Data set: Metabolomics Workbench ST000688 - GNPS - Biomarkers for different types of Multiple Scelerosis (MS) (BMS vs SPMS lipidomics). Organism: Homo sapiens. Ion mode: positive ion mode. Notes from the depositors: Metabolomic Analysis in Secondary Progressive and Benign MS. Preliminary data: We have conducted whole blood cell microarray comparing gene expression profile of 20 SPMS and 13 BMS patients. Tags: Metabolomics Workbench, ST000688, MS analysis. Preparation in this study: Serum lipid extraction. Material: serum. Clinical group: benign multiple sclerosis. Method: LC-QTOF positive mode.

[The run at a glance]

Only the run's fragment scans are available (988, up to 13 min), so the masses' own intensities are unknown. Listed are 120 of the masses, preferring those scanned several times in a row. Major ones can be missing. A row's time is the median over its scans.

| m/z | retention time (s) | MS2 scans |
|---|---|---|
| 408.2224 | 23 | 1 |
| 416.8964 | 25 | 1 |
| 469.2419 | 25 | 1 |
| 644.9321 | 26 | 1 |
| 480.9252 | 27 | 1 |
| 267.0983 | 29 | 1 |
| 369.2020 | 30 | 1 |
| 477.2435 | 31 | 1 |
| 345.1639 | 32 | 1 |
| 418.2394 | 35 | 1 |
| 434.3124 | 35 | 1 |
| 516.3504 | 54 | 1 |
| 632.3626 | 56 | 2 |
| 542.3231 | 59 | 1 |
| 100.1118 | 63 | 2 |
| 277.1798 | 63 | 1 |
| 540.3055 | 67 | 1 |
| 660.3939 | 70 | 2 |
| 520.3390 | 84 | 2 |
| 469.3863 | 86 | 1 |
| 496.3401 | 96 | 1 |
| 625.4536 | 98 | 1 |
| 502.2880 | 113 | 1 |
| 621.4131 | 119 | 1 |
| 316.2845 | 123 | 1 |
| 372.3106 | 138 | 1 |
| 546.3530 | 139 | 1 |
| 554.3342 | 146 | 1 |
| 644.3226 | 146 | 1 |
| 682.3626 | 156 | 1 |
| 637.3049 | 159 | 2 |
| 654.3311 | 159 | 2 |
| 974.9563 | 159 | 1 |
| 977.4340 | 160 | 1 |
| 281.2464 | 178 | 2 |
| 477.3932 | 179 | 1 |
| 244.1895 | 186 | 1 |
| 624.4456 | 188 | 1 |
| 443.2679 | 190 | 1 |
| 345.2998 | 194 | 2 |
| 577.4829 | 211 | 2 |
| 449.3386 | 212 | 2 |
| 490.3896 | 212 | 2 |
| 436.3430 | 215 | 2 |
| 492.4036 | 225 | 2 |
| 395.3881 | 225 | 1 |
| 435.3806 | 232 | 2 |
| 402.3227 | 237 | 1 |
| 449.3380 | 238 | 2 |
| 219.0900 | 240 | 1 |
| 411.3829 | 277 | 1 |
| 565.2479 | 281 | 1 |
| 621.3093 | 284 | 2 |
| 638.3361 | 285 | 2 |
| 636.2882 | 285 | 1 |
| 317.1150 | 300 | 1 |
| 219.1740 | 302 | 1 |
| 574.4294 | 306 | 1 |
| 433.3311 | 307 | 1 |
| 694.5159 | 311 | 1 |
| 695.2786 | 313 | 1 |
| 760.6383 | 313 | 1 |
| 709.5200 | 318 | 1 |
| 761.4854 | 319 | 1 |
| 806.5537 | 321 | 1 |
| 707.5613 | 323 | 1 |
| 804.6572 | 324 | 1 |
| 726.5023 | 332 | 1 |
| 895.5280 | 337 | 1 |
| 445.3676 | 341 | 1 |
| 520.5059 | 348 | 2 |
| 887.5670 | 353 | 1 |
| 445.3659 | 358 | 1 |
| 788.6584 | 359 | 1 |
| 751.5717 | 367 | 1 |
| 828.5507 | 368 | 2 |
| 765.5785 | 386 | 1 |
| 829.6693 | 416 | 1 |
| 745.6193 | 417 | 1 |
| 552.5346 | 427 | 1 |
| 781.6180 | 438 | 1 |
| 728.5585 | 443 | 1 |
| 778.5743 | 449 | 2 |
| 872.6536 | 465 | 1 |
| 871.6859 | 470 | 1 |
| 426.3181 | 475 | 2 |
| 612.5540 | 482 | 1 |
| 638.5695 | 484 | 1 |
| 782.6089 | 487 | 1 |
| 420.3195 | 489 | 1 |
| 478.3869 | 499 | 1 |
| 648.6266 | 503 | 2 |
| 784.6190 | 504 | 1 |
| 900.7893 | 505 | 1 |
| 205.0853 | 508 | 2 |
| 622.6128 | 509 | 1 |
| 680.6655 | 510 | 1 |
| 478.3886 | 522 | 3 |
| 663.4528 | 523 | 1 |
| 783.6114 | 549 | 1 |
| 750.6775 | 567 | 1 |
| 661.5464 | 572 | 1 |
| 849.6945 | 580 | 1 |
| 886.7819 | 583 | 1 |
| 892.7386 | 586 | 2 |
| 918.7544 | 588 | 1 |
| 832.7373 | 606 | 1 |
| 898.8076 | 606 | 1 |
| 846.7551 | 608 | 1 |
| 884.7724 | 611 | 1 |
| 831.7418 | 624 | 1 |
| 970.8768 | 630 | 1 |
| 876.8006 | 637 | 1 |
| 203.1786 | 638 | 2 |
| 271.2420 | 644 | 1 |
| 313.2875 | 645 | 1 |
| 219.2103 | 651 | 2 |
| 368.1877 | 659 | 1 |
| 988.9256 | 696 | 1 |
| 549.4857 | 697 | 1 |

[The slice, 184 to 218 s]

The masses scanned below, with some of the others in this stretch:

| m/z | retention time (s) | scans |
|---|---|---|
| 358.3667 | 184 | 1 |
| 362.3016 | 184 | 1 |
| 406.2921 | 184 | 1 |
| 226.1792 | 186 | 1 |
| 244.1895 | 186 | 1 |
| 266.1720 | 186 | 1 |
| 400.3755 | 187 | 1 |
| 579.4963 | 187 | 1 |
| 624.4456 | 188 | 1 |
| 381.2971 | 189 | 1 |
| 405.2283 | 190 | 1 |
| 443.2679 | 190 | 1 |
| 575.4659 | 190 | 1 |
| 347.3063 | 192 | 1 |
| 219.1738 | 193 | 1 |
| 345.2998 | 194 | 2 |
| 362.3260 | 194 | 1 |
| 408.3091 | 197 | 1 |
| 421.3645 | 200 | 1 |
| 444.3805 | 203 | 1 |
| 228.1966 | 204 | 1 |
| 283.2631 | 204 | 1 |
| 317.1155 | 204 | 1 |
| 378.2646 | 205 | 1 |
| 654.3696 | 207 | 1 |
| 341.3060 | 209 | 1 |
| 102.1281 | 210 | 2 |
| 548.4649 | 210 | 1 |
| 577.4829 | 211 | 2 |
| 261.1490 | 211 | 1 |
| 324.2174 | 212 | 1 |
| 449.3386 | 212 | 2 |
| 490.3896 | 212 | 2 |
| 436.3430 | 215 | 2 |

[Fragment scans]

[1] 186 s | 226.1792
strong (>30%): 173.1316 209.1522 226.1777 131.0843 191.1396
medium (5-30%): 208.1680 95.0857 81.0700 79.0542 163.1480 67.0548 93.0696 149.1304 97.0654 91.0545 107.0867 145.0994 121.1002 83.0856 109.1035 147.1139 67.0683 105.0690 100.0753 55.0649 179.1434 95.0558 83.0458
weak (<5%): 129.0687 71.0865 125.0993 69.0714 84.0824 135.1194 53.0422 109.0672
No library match. No confident formula. Mass differences fit NH3 to 209.1522, H2O to 208.1680. Low-mass fragments fit 163.1480 C12H19+, 121.1002 C9H13+, 97.0654 C6H9O+, 95.0857 C7H11+, 93.0696 C7H9+, 83.0856 C6H11+, 81.0700 C6H9+, 79.0542 C6H7+, 67.0548 C5H7+.

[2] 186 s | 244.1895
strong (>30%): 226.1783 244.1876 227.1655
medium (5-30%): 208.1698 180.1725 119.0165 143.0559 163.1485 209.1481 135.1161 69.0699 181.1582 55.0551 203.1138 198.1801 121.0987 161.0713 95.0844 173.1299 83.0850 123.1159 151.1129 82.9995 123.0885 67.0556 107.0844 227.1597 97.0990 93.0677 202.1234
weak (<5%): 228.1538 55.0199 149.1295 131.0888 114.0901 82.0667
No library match. No confident formula. Mass differences fit H2O to 226.1783, CH2O2 + H2O to 180.1725. Low-mass fragments fit 123.1159 C9H15+, 83.0850 C6H11+, 69.0699 C5H9+.

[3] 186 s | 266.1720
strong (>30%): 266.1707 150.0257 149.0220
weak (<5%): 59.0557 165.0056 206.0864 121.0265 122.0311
Tentative composition C13H25NNaO3+. This ion alone may not settle the call.

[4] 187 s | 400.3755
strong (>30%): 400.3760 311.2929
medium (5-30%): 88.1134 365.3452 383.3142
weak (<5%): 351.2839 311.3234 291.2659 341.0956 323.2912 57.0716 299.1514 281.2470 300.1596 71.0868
Tentative composition C24H50NO3+. This scan alone may not settle the call.
Candidates for C24H50NO3 [M]+, with the chance of each:
2-hydroxyethyl-dimethyl-(2-octadecanoyloxyethyl)azanium, CCCCCCCCCCCCCCCCCC(=O)OCC[N+](C)(C)CCO, p=0.35
none of these, p=0.65
Peak formulas, by exact mass:
311.2929 = C20H39O2+ loss of C4H11NO
400.3760 = C24H50NO3+ (precursor)

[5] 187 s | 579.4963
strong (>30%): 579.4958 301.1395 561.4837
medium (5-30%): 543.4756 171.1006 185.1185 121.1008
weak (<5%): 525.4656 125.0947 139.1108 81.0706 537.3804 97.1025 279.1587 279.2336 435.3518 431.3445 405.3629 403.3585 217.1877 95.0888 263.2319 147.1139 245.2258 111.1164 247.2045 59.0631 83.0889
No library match. Tentative formulas, best first: C34H68NaO5+ 0.16; C31H67N2O7+ 0.13. Mass differences fit H2O to 561.4837, 2 H2O to 543.4756. Low-mass fragments fit 121.1008 C9H13+.

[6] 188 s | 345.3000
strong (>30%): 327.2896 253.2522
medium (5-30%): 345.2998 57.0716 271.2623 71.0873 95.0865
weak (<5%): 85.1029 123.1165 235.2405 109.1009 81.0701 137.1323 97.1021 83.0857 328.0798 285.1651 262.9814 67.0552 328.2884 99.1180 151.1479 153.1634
Tentatively the lipid MG 17:0 (C20H40O4, [M+H]+).
Peak formulas, by exact mass:
253.2522 = C17H33O+ loss of C3H8O3
271.2623 = C17H35O2+ loss of C3H6O2
327.2896 = C20H39O3+ loss of H2O
345.2998 = C20H41O4+ (precursor)

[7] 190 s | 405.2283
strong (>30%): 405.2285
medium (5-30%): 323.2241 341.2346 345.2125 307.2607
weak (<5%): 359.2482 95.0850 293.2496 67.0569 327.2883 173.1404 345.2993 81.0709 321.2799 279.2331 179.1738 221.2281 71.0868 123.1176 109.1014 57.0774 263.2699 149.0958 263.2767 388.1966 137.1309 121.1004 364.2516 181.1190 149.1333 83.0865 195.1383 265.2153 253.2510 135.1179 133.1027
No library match. No confident formula. Low-mass fragments fit 109.1014 C8H13+, 95.0850 C7H11+.

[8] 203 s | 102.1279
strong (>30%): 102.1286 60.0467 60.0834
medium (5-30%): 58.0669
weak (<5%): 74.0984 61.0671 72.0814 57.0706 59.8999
Tentative composition C6H16N+.

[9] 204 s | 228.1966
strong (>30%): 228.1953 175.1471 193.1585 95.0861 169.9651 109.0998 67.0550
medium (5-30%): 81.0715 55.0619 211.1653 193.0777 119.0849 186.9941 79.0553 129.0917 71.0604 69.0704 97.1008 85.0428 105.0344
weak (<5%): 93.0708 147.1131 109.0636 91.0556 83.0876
Composition C13H26NO2+; not identified further. This scan alone may not settle the call.
Peak formulas, by exact mass:
67.0550 = C5H7+
69.0704 = C5H9+
95.0861 = C7H11+
97.1008 = C7H13+
109.0636 = C7H9O+
119.0849 = C9H11+
129.0917 = C7H13O2+ loss of C6H13N
175.1471 = C13H19+ loss of 2 H2O + NH3
193.1585 = C13H21O+ loss of H2O + NH3
228.1953 = C13H26NO2+ (precursor)

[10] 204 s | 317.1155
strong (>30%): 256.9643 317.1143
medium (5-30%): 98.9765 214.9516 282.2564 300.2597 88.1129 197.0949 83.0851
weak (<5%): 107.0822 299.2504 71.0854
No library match. No confident formula. Low-mass fragments fit 88.1129 C5H14N+, 83.0851 C6H11+.

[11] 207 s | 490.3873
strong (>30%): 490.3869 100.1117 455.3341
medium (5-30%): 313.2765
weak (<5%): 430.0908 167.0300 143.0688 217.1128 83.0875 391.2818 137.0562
C30H52NO4+; most likely C30H51NO4 as [M+H]+. No structure assigned. This scan alone may not settle the call.
Peak formulas, by exact mass:
100.1117 = C6H14N+
313.2765 = C22H35N+•
490.3869 = C30H52NO4+ (precursor)

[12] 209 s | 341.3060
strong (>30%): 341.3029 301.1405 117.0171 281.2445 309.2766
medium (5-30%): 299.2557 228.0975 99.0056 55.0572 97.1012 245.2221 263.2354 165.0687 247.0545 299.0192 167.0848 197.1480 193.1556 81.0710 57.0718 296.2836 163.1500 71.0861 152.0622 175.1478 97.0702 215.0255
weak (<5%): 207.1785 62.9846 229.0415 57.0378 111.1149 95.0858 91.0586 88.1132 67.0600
Composition C21H41O3+; not identified further. This scan alone may not settle the call.

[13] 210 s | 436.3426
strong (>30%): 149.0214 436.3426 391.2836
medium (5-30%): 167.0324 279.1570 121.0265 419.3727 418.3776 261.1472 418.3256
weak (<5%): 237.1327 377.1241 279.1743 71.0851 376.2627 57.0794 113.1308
Tentative composition C26H46NO4+. This scan alone may not settle the call.

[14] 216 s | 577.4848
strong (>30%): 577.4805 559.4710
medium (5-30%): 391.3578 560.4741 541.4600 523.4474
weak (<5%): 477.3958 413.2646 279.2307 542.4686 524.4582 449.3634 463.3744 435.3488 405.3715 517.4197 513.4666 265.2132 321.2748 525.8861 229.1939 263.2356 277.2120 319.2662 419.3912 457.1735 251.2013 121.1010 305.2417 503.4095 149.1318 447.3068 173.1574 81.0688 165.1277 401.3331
Tentative composition C36H65O5+.
Peak formulas, by exact mass:
279.2307 = C18H31O2+
391.3578 = C26H47O2+
405.3715 = C27H49O2+
435.3488 = C27H47O4+
449.3634 = C28H49O4+
477.3958 = C30H53O4+
513.4666 = C35H61O2+ loss of CH2O2 + H2O
523.4474 = C36H59O2+ loss of 3 H2O
541.4600 = C36H61O3+ loss of 2 H2O
559.4710 = C36H63O4+ loss of H2O
577.4805 = C36H65O5+ (precursor)

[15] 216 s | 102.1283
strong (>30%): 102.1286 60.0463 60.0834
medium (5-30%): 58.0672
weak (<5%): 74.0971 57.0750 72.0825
Tentative composition C6H16N+.

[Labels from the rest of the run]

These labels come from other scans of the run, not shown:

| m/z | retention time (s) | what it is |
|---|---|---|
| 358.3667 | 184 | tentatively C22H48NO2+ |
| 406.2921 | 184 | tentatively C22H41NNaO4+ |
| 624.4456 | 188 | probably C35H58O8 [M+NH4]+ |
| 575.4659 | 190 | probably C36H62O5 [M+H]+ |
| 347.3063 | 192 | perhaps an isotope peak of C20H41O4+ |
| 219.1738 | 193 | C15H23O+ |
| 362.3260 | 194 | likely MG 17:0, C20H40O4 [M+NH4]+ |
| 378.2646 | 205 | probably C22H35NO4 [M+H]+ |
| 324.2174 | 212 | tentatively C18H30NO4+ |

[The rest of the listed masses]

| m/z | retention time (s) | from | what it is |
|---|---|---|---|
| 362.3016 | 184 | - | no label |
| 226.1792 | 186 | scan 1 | no label |
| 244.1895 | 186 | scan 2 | no label |
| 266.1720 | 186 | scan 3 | tentatively C13H25NNaO3+ |
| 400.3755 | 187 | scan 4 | tentatively C24H50NO3+ |
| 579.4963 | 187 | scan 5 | no label |
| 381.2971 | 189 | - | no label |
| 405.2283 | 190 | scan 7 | no label |
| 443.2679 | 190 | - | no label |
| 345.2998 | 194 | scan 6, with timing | probably [M+H]+ of the molecule that gives 362.3260 (likely MG 17:0) |
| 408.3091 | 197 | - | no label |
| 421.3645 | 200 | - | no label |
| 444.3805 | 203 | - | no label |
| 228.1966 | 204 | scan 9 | probably C13H26NO2+ |
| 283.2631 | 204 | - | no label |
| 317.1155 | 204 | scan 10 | no label |
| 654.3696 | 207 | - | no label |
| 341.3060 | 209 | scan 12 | probably C21H41O3+ |
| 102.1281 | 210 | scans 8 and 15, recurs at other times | tentatively C6H16N+ (perhaps background, or a peak's tail) |
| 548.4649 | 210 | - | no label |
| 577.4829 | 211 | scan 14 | tentatively C36H65O5+ |
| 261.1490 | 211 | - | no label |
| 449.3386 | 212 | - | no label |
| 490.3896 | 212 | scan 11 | probably C30H51NO4 [M+H]+ |
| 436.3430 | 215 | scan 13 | tentatively C26H46NO4+ |

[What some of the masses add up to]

- At 194 s, 2 masses probably come from one molecule, likely MG 17:0 (C20H40O4): 362.3260 [M+NH4]+ and 345.2998 [M+H]+.